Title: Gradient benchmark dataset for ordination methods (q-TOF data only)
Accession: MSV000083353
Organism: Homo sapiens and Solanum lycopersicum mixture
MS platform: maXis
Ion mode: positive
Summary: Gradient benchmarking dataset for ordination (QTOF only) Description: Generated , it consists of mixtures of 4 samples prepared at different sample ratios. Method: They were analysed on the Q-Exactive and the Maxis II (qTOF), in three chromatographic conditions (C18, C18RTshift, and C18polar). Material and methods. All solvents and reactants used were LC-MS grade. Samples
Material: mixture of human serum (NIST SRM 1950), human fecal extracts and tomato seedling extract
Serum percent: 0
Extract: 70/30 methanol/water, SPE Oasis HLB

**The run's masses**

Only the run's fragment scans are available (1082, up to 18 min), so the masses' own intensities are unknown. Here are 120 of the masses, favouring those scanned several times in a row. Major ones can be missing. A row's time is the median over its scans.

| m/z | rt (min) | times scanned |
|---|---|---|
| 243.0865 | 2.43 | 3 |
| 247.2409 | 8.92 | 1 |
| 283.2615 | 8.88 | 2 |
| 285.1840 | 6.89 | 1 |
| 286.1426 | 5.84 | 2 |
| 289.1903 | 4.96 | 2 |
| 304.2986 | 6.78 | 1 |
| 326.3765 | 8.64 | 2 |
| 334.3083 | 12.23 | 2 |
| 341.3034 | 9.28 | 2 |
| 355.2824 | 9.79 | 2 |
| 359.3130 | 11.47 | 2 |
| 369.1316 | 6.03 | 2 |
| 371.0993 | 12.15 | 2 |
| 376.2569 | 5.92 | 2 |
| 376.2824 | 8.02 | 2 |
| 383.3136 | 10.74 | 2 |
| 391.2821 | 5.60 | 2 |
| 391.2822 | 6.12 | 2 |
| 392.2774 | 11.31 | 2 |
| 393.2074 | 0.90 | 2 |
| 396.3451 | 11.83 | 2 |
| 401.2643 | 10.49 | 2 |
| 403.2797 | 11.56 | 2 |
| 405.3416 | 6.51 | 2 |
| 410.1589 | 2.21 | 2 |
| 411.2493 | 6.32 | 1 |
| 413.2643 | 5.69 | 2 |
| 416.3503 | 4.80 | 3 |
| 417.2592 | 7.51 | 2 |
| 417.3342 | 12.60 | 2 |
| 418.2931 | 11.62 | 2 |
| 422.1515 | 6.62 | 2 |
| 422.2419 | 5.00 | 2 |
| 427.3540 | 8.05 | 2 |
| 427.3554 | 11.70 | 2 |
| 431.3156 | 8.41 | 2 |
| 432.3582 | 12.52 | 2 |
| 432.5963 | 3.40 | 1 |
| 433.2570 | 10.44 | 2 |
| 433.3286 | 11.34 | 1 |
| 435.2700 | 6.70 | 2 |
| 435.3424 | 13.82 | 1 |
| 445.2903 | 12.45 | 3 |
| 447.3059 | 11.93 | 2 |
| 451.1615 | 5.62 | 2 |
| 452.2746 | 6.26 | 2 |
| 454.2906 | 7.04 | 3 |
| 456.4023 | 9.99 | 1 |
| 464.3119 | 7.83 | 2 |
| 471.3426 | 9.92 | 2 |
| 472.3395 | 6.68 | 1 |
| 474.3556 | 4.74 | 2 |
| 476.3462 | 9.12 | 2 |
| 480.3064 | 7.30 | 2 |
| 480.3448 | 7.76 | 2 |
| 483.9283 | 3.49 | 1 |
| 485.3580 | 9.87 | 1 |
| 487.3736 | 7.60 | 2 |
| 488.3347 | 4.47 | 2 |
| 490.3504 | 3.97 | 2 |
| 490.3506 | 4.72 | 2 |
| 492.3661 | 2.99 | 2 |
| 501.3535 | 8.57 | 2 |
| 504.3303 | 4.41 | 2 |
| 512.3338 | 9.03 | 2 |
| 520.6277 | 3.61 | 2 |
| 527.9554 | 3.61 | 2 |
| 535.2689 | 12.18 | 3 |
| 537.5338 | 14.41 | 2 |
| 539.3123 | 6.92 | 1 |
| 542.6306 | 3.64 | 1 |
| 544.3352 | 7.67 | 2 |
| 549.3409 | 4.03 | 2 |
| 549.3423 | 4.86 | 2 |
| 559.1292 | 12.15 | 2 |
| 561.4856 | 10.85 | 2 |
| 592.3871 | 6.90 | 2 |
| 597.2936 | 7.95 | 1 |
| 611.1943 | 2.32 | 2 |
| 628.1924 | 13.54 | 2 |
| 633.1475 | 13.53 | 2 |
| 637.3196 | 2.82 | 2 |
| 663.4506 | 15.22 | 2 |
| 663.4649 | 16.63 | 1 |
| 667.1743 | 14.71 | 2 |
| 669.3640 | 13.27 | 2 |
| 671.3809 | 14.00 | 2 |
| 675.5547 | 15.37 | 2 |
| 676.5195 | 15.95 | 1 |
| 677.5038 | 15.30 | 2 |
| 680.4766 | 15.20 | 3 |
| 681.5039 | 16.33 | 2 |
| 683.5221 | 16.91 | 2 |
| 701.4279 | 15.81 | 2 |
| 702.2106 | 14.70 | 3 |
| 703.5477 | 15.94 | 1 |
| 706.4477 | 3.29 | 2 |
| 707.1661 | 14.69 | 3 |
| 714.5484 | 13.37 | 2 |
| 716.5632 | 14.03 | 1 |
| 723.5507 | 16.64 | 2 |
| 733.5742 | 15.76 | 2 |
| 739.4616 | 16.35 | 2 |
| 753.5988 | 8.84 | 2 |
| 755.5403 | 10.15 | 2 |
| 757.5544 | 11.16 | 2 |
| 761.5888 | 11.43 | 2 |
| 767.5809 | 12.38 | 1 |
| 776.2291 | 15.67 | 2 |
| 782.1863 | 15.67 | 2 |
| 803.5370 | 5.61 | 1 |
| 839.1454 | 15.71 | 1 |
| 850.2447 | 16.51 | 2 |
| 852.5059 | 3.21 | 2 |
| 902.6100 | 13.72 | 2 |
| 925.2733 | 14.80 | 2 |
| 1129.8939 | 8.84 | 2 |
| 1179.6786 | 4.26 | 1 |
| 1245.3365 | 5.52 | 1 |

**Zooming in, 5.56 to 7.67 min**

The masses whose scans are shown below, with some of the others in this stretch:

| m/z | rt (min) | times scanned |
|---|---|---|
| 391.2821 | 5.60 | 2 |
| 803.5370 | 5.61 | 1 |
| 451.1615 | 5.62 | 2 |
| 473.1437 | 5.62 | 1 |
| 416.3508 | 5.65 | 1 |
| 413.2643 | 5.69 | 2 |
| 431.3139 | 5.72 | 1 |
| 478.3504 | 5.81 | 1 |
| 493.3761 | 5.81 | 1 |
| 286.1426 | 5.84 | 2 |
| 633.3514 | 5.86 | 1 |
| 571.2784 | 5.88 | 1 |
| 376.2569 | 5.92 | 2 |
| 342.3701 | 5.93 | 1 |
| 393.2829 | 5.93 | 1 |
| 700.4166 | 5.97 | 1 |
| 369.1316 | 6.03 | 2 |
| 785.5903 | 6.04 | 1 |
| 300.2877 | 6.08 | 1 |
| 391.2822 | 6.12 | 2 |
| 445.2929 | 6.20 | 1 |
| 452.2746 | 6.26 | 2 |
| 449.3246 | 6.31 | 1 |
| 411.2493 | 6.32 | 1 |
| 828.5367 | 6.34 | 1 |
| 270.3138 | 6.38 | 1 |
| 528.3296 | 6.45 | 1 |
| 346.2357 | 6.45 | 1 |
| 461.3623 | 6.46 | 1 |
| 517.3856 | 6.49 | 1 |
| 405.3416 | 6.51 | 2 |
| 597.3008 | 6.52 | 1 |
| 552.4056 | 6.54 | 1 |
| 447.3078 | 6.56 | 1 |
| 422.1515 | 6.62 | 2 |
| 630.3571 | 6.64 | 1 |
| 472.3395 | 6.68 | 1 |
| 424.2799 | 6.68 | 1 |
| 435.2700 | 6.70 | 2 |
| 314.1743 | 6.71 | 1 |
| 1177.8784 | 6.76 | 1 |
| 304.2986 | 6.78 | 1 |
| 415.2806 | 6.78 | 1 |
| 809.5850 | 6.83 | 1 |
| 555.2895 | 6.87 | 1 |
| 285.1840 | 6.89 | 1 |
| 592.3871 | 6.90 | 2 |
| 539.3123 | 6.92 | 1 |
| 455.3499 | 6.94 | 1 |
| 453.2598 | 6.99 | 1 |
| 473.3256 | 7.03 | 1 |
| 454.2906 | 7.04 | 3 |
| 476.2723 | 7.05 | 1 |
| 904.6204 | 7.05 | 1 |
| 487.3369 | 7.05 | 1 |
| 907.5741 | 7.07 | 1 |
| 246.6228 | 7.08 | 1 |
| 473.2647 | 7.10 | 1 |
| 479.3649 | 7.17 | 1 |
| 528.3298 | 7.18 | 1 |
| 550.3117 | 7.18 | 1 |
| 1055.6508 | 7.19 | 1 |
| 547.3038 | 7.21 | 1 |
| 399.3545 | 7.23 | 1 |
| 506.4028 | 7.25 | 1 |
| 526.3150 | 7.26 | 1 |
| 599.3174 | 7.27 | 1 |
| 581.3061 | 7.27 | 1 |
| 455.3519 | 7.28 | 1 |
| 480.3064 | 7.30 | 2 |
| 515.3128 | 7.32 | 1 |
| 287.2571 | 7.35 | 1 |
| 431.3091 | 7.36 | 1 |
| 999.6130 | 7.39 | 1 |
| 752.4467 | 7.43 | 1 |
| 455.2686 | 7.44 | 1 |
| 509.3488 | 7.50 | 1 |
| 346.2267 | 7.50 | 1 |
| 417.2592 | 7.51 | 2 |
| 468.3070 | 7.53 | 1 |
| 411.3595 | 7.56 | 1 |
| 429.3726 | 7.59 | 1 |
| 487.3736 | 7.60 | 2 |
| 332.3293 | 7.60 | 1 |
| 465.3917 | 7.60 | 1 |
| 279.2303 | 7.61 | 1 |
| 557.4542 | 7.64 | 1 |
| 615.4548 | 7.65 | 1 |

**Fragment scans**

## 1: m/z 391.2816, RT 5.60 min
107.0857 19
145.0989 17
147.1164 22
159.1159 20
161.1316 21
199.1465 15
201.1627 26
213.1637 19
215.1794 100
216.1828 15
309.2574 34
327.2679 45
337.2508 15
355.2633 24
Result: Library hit: 12-Ketolithocholic acid; C24H38O4; [M+H]+; CC(CCC(=O)O)C1CCC2C3CCC4CC(O)CCC4(C)C3CC(=O)C12C. Isomers are not excluded. Belongs to Lipids and lipid-like molecules / Steroids and steroid derivatives.
Assigned peaks:
  107.0857 C8H11+
  147.1164 C11H15+
  159.1159 C12H15+
  161.1316 C12H17+
  201.1627 C15H21+
  213.1637 C16H21+
  215.1794 C16H23+
  309.2574 C23H33+
  327.2679 C23H35O+
  337.2508 C24H33O+
  355.2633 C24H35O2+

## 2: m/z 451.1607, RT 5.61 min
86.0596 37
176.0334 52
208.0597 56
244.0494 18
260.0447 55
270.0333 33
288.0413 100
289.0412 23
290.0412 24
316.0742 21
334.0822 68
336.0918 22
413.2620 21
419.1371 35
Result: Tentatively N-acetylamlodipine, CCOC(=O)C1=C(COCCNC(C)=O)NC(C)=C(C(=O)OC)C1c1ccccc1Cl or a related isomer (C22H27ClN2O6, [M+H]+). Estimated probability 0.51.
Assigned peaks:
  86.0596 C4H8NO+
  176.0334 C9H6NO3+
  208.0597 C10H10NO4+
  244.0494 C11H13ClO4+•
  260.0447 C11H13ClO5+•
  288.0413 C15H11ClNO3+
  289.0412 C19H10ClO+
  290.0412 C11H13ClNO6+
  316.0742 C17H15ClNO3+
  334.0822 C17H17ClNO4+
  336.0918 C21H17ClO2+•
  419.1371 C21H24ClN2O5+
Structure candidates for C22H27ClN2O6 [M+H]+, most likely first:
  N-acetylamlodipine, CCOC(=O)C1=C(COCCNC(C)=O)NC(C)=C(C(=O)OC)C1c1ccccc1Cl, p=0.43
  other, p=0.57

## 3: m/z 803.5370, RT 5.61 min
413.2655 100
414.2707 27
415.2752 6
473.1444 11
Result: Elutes with scan 1, and together they fit one molecule, C24H38O4, as [M+H]+ there and [2M+Na]+ here. That would make the ion C48H76NaO8+.
Assigned peaks:
  413.2655 C24H38NaO4+

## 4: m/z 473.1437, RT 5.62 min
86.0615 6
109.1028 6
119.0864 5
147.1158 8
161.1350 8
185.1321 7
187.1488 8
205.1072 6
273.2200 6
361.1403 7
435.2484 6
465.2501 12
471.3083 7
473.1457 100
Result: Elutes with scan 2, and the two masses fit one molecule, C22H27ClN2O6, as [M+H]+ there and [M+Na]+ here. That would make the ion C22H27ClN2NaO6+.

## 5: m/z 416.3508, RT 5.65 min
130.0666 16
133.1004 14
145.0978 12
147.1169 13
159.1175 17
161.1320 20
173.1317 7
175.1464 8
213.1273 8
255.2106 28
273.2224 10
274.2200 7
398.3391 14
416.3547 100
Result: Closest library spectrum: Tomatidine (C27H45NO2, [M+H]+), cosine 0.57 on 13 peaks; too weak to name it. Tentative formulas, best first: C27H46NO2+ 0.93. Top candidate: [M+H]+ of C27H45NO2. If C27H46NO2+: assigned product ions: 398.3391 C27H44NO+, 273.2224 C19H29O+, 255.2106 C19H27+, 213.1273 C15H17O+, 173.1317 C13H17+, 161.1320 C12H17+, 159.1175 C12H15+, 147.1169 C11H15+, 133.1004 C10H13+.

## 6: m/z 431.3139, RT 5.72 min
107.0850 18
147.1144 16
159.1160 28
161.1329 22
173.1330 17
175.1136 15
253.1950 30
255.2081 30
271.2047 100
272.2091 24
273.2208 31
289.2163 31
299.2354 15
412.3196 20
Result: Ion C27H43O4+, likely [M+H]+ of C27H42O4; structure open. Estimated probability 0.84.
Assigned peaks:
  107.0850 C8H11+
  159.1160 C12H15+
  161.1329 C12H17+
  173.1330 C13H17+
  253.1950 C19H25+
  271.2047 C19H27O+
  273.2208 C19H29O+
  289.2163 C19H29O2+
  299.2354 C21H31O+

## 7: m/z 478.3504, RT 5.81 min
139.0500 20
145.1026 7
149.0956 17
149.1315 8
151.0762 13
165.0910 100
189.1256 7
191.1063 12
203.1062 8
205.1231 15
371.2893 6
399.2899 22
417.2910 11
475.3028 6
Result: Ion formula C28H48NO5+; adduct and structure open. Estimated probability 0.94.
Assigned peaks:
  149.0956 C10H13O+
  149.1315 C11H17+
  165.0910 C10H13O2+
  191.1063 C12H15O2+
  203.1062 C13H15O2+
  205.1231 C13H17O2+
  399.2899 C26H39O3+

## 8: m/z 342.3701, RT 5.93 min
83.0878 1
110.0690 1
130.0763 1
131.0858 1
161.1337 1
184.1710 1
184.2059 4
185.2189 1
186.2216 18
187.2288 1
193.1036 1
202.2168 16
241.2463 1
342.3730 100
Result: Ion C22H48NO+, likely [M]+ of C22H48NO; structure open. Estimated probability 0.93.
Assigned peaks:
  184.2059 C12H26N+
  186.2216 C12H28N+
  202.2168 C12H28NO+
  342.3730 C22H48NO+ (precursor)
Structure candidates for C22H48NO [M]+, most likely first:
  CCCCCCCCCC[N+](C)(C)CCCCCCCCCCO (in silico), p=0.19
  decyl-(2-hydroxydecyl)-dimethylazanium, CCCCCCCCCC[N+](C)(C)CC(O)CCCCCCCC, p=0.06
  other, p=0.75

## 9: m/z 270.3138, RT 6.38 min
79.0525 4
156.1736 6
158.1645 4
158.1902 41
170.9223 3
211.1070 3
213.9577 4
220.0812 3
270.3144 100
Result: Ion formula C18H40N+; adduct and structure open. Estimated probability 0.97. Likely class: Organonitrogen compounds.
Assigned peaks:
  156.1736 C10H22N+
  158.1902 C10H24N+
  270.3144 C18H40N+ (precursor)

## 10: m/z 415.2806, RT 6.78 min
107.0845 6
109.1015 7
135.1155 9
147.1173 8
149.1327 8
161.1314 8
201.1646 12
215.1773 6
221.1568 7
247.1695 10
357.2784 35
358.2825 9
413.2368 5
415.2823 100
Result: Ion formula C24H40NaO4+; adduct and structure open. Estimated probability 1.00. Likely class: Steroids and steroid derivatives.
Assigned peaks:
  107.0845 C8H11+
  109.1015 C8H13+
  147.1173 C11H15+
  149.1327 C11H17+
  161.1314 C12H17+
  201.1646 C15H21+
  247.1695 C16H23O2+
  357.2784 C24H37O2+
  415.2823 C24H40NaO4+ (precursor)

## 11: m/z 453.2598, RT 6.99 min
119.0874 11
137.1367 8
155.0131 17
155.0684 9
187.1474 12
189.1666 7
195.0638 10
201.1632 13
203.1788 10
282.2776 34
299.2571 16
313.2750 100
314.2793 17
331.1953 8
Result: Ion C21H42O8P+, likely [M+H]+ of C21H41O8P; structure open. Estimated probability 0.74. Likely class: Glycerophospholipids. This scan alone may not settle the call.
Assigned peaks:
  187.1474 C14H19+
  201.1632 C15H21+
  203.1788 C15H23+
  299.2571 C18H35O3+
  313.2750 C19H37O3+

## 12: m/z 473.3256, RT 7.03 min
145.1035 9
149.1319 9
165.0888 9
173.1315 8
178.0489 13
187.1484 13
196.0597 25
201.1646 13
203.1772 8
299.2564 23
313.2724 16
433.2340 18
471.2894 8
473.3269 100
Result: Fragments with one fitting formula: 173.1315 C13H17+, 149.1319 C11H17+.

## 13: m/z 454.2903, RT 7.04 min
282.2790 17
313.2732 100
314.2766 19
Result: LPE 16:0, C21H44NO7P, [M+H]+; lysophosphatidylethanolamine by its class-specific fragments. Branching and the place of the chain on the backbone are not determined.
Assigned peaks:
  282.2790 C18H36NO+
  313.2732 C19H37O3+

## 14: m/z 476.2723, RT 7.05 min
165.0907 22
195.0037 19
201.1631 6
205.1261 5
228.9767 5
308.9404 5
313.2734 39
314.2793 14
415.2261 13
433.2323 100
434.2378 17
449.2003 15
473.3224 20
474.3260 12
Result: Appears at about the same time as scan 13, and together they fit one molecule, C21H44NO7P, as [M+H]+ there and [M+Na]+ here. A weak lead: LPE 16:0, C21H44NO7P, [M+Na]+. Estimated probability 0.55.
Assigned peaks:
  165.0907 C10H13O2+
  195.0037 C3H9NaO6P+
  201.1631 C15H21+
  313.2734 C19H37O3+
  433.2323 C19H39NaO7P+

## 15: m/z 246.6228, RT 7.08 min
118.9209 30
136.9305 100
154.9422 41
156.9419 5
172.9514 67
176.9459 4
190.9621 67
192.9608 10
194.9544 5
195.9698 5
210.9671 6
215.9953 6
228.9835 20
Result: Likely inorganic or metal-containing ion. Estimated probability 0.80.

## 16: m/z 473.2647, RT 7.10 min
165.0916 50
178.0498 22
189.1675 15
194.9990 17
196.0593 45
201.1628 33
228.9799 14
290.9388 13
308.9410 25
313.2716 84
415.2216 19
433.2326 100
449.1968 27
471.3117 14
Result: Fragments with one fitting formula: 165.0916 C10H13O2+.

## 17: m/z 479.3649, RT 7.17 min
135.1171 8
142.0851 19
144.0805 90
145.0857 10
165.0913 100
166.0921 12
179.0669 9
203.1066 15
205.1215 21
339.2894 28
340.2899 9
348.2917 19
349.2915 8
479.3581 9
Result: Fragments with one fitting formula: 144.0805 C10H10N+, 135.1171 C10H15+.

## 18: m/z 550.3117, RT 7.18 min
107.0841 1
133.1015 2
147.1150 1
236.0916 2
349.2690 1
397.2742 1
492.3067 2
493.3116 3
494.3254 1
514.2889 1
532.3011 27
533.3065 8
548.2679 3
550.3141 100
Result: Ion C31H45NNaO6+, likely [M+Na]+ of C31H45NO6; structure open. Estimated probability 0.93. Likely class: Steroids and steroid derivatives.
Assigned peaks:
  133.1015 C10H13+
  236.0916 C12H14NO4+
  349.2690 C20H38NaO3+
  397.2742 C26H37O3+
  492.3067 C29H43NNaO4+
  532.3011 C31H43NNaO5+
  550.3141 C31H45NNaO6+ (precursor)
Structure candidates for C31H45NO6 [M+Na]+, most likely first:
  CC(CCC(=O)Nc1ccc(O)c(C(=O)O)c1)C1CCC2C3C(O)CC4CC(O)CCC4(C)C3CCC12C, p=0.11
  CC(CCC(=O)Nc1ccc(O)c(C(=O)O)c1)C1CCC2C3CCC4CC(O)CCC4(C)C3CC(O)C12C (in silico), p=0.11
  CC(CCC(=O)c1ccc(O)c(C(=O)O)c1N)C1CCC2C3C(O)CC4CC(O)CCC4(C)C3CCC12C, p=0.03
  other, p=0.75

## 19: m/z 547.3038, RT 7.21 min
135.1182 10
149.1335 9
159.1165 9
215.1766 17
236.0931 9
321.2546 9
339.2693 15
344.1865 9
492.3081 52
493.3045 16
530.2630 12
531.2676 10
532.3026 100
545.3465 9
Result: Fragments with one fitting formula: 159.1165 C12H15+.

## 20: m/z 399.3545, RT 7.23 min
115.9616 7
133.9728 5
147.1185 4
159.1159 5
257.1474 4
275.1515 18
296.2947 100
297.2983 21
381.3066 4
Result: [M+H]+ of C23H46N2O3; probably pendecamaine, CCCCCCCCCCCCCCCC(=O)NCCC[N+](C)(C)CC(=O)[O-] or a near isomer. This scan alone may not settle the call. Estimated probability 0.76.
Assigned peaks:
  159.1159 C12H15+
  296.2947 C19H38NO+

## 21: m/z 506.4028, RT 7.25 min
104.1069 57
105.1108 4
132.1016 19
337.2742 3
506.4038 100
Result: Tentative formulas, best first: C27H56NO7+ 0.75. Fragments with one fitting formula: 104.1069 C5H14NO+. Possible markers: 104.1069 (choline).

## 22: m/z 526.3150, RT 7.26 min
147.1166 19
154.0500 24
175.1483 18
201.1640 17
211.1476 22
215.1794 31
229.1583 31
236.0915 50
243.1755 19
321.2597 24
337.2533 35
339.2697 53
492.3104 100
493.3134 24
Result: Fragments with one fitting formula: 154.0500 C7H8NO3+, 147.1166 C11H15+.

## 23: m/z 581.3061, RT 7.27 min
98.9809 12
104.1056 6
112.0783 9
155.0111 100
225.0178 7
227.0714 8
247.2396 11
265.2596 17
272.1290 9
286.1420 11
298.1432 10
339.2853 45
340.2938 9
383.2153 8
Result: A weak lead: LPI 18:1, C27H51O12P, [M+H-H2O]+. This scan alone may not settle the call. Estimated probability 0.51.
Assigned peaks:
  155.0111 C3H8O5P+
  286.1420 C14H22O6+•

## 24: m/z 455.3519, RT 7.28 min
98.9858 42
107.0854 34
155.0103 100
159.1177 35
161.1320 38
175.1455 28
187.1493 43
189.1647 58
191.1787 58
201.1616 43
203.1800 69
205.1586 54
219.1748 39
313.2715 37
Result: Ion formula C30H47O3+; adduct and structure open. This scan alone may not settle the call.

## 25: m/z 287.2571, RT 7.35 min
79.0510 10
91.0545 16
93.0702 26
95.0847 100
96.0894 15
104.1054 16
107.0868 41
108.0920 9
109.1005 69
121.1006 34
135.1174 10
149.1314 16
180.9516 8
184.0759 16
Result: Unknown.

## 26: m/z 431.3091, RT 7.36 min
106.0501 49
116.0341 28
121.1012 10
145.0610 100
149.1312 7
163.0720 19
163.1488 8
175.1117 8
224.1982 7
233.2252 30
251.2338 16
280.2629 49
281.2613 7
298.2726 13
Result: Tentatively N-3-hydroxy-13-methyl-hexadecanoyl glycyl-serine, CC(C)CCCCCCCCCCCC(O)CC(=O)NCC(=O)NC(CO)C(=O)O or a related isomer (C22H42N2O6, [M+H]+). Estimated probability 0.63. Likely class: Carboxylic acids and derivatives.
Assigned peaks:
  106.0501 C3H8NO3+
  116.0341 C4H6NO3+
  121.1012 C9H13+
  145.0610 C5H9N2O3+
  163.0720 C5H11N2O4+
  163.1488 C12H19+
  175.1117 C12H15O+
  233.2252 C17H29+
  280.2629 C18H34NO+
  298.2726 C18H36NO2+

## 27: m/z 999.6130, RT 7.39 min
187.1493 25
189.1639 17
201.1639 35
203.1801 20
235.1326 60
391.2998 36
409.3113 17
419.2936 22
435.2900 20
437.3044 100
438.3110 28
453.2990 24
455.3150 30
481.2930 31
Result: Unknown.

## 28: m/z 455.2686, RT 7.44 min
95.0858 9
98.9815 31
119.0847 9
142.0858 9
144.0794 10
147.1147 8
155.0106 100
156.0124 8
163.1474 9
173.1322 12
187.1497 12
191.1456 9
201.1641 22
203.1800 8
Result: Fragments with one fitting formula: 173.1322 C13H17+, 163.1474 C12H19+, 119.0847 C9H11+, 95.0858 C7H11+.

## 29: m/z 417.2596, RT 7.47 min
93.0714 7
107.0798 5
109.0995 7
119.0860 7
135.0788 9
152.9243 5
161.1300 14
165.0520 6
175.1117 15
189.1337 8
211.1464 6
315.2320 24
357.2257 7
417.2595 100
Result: Tentative composition C23H38NaO5+. This scan alone may not settle the call. Estimated probability 0.85.
Assigned peaks:
  119.0860 C9H11+
  135.0788 C7H12NaO+
  165.0520 C7H10NaO3+
  175.1117 C12H15O+
  315.2320 C21H31O2+
  417.2595 C23H38NaO5+ (precursor)

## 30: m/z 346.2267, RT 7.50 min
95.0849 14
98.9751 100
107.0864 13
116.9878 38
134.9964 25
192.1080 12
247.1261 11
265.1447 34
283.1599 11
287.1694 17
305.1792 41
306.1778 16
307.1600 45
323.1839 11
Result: Fragments with one fitting formula: 95.0849 C7H11+.

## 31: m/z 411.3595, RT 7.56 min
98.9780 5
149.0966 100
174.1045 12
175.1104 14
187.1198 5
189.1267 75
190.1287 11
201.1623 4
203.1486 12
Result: Tentative composition C29H47O+. This ion alone may not settle the call. Estimated probability 0.56.
Assigned peaks:
  149.0966 C10H13O+
  174.1045 C12H14O+•
  189.1267 C13H17O+

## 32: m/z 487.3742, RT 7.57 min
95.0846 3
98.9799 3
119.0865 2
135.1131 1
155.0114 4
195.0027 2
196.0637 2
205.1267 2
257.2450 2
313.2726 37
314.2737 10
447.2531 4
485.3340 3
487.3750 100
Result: Ion C29H52NaO4+, likely [M+Na]+ of C29H52O4; structure open. This ion alone may not settle the call. Estimated probability 0.71.
Assigned peaks:
  95.0846 C7H11+
  313.2726 C19H37O3+
  487.3750 C29H52NaO4+ (precursor)

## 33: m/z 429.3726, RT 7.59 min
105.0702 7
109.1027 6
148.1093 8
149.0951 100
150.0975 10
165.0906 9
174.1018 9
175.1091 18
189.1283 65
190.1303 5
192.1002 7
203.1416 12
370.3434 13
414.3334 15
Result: Tentative composition C29H49O2+. This scan alone may not settle the call.

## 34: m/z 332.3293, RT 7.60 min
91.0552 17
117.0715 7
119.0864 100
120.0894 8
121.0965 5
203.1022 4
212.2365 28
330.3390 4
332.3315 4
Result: Ion formula C23H42N+; adduct and structure open. This scan alone may not settle the call.

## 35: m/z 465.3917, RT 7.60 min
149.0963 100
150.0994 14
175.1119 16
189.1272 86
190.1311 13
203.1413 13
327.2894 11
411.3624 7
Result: Appears at about the same time as scan 32, and the two masses fit one molecule, C29H52O4, as [M+Na]+ there and [M+H]+ here. So this ion is probably C29H53O4+.
Assigned peaks:
  149.0963 C10H13O+
  175.1119 C12H15O+
  189.1272 C13H17O+
  327.2894 C20H39O3+
  411.3624 C29H47O+

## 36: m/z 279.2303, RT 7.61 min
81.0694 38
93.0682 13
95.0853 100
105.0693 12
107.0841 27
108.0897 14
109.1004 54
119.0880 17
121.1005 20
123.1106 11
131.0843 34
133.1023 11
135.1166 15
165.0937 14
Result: Ion formula C18H31O2+; adduct and structure open. This scan alone may not settle the call. Estimated probability 0.97.
Assigned peaks:
  81.0694 C6H9+
  95.0853 C7H11+
  105.0693 C8H9+
  109.1004 C8H13+
  121.1005 C9H13+
  135.1166 C10H15+

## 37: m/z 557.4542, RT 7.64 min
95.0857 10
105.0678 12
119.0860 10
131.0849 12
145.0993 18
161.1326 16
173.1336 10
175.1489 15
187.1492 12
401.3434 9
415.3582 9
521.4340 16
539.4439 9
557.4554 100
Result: Tentative composition C36H61O4+.

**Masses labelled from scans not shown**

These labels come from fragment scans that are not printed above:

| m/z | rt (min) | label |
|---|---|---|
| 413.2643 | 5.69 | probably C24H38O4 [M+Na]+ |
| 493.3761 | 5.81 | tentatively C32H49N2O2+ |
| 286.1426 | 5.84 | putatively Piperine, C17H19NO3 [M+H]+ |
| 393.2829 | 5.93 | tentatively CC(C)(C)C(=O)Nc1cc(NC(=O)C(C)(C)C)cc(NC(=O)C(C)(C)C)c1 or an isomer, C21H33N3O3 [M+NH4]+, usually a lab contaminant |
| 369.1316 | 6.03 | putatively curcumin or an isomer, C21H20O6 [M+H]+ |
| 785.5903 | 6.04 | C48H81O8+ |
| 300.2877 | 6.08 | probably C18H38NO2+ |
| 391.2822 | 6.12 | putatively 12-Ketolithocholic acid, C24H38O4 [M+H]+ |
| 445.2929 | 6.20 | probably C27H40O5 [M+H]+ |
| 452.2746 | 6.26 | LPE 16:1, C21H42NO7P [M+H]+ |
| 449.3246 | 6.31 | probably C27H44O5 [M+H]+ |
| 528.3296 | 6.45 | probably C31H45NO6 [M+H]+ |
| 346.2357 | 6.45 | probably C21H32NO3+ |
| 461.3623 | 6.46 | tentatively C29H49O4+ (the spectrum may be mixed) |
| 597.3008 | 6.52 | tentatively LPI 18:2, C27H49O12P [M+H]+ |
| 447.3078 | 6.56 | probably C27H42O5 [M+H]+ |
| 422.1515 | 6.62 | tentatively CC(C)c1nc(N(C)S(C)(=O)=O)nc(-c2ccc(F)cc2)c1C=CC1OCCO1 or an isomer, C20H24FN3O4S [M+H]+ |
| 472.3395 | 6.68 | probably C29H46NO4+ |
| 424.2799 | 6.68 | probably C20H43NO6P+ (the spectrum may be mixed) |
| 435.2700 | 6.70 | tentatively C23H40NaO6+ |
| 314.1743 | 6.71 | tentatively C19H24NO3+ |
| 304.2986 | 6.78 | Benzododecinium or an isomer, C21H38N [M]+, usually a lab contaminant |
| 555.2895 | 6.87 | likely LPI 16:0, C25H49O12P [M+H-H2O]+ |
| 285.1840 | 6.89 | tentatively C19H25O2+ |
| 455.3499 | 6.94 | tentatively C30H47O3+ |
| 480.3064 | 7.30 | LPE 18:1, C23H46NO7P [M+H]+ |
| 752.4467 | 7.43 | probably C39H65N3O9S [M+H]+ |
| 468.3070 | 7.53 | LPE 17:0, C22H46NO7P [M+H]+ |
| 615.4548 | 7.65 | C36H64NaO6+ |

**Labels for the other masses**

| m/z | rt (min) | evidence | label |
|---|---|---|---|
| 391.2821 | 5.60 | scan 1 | putatively 12-Ketolithocholic acid, C24H38O4 [M+H]+ |
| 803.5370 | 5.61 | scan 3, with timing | probably [2M+Na]+ of the molecule that gives 391.2821 (putatively 12-Ketolithocholic acid) |
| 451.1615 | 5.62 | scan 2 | tentatively N-acetylamlodipine or an isomer, C22H27ClN2O6 [M+H]+ |
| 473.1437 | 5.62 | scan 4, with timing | probably [M+Na]+ of the molecule that gives 451.1615 (tentatively N-acetylamlodipine or an isomer) |
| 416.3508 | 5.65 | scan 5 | unassigned |
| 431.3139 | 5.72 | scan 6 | probably C27H42O4 [M+H]+ |
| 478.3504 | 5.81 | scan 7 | C28H48NO5+ |
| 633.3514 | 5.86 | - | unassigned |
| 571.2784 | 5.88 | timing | probably [2M+H]+ of the molecule that gives 286.1426 (putatively Piperine) |
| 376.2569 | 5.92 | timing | probably [M+H]+ of the molecule that gives 393.2829 (C21H33N3O3), usually a lab contaminant |
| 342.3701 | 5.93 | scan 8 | probably C22H48NO [M]+ |
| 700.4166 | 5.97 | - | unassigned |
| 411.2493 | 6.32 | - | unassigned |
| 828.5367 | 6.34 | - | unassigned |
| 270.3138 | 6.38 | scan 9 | C18H40N+ |
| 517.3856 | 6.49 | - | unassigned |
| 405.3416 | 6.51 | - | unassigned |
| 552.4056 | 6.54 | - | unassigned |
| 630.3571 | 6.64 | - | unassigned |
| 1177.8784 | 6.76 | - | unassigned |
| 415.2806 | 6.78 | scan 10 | C24H40NaO4+ |
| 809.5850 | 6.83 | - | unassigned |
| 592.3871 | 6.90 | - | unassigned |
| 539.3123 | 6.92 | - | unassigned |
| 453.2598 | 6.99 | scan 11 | probably C21H41O8P [M+H]+ |
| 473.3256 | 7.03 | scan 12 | unassigned |
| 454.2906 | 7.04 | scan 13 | LPE 16:0, C21H44NO7P [M+H]+ |
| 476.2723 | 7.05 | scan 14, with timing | probably [M+Na]+ of the molecule that gives 454.2906 (LPE 16:0) |
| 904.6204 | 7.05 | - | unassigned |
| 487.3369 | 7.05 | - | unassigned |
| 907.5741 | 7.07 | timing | probably [2M+H]+ of the molecule that gives 454.2906 (LPE 16:0) |
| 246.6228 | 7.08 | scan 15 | probably an inorganic or metal-containing ion |
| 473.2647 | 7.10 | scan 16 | unassigned |
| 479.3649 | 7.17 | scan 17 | unassigned |
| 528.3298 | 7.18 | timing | probably [M+H]+ of the molecule that gives 550.3117 (C31H45NO6) |
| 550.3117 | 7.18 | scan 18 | probably C31H45NO6 [M+Na]+ |
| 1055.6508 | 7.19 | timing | probably [2M+H]+ of the molecule that gives 550.3117 (C31H45NO6) |
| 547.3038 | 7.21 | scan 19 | unassigned |
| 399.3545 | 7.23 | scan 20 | likely pendecamaine or an isomer, C23H46N2O3 [M+H]+, usually a lab contaminant |
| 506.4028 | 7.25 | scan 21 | unassigned |
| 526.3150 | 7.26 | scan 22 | unassigned |
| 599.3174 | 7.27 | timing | probably [M+H]+ of the molecule that gives 581.3061 (tentatively LPI 18:1) |
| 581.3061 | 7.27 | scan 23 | tentatively LPI 18:1, C27H51O12P [M+H-H2O]+ |
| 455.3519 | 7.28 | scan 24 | probably C30H47O3+ |
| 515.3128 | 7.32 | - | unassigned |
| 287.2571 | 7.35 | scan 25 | unassigned |
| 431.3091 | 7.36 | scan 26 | tentatively N-3-hydroxy-13-methyl-hexadecanoyl glycyl-serine or an isomer, C22H42N2O6 [M+H]+ |
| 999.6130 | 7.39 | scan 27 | unassigned |
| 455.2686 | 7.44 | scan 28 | unassigned |
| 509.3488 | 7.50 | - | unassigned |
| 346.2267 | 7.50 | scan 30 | unassigned |
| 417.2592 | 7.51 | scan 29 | tentatively C23H38NaO5+ |
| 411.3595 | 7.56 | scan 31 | tentatively C29H47O+ |
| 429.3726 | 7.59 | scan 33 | tentatively C29H49O2+ |
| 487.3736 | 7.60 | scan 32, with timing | probably [M+Na]+ of the molecule that gives 465.3917 (C29H52O4) |
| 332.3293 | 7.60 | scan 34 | probably C23H42N+ |
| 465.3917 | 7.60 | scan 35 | probably C29H52O4 [M+H]+ |
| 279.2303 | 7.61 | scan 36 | probably C18H31O2+ |
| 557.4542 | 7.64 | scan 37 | tentatively C36H61O4+ |

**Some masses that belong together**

- At 5.60 min, 2 masses probably come from one molecule, putatively 12-Ketolithocholic acid (C24H38O4): 391.2821 [M+H]+ and 803.5370 [2M+Na]+.
- At 5.62 min, 2 masses probably come from one molecule, tentatively N-acetylamlodipine or an isomer (C22H27ClN2O6): 451.1615 [M+H]+ and 473.1437 [M+Na]+.
- At 5.84 min, 2 masses probably come from one molecule, putatively Piperine (C17H19NO3): 286.1426 [M+H]+ and 571.2784 [2M+H]+.
- At 5.93 min, 2 masses probably come from one molecule, tentatively CC(C)(C)C(=O)Nc1cc(NC(=O)C(C)(C)C)cc(NC(=O)C(C)(C)C)c1 or an isomer (C21H33N3O3), usually a lab contaminant: 393.2829 [M+NH4]+ and 376.2569 [M+H]+.
- At 7.04 min, 3 masses probably come from one molecule, LPE 16:0 (C21H44NO7P): 454.2906 [M+H]+, 476.2723 [M+Na]+ and 907.5741 [2M+H]+.
- At 7.18 min, 3 masses probably come from one molecule, C31H45NO6: 550.3117 [M+Na]+, 528.3298 [M+H]+ and 1055.6508 [2M+H]+.
- At 7.27 min, 2 masses probably come from one molecule, tentatively LPI 18:1 (C27H51O12P): 581.3061 [M+H-H2O]+ and 599.3174 [M+H]+.
- At 7.60 min, 2 masses probably come from one molecule, C29H52O4: 465.3917 [M+H]+ and 487.3736 [M+Na]+.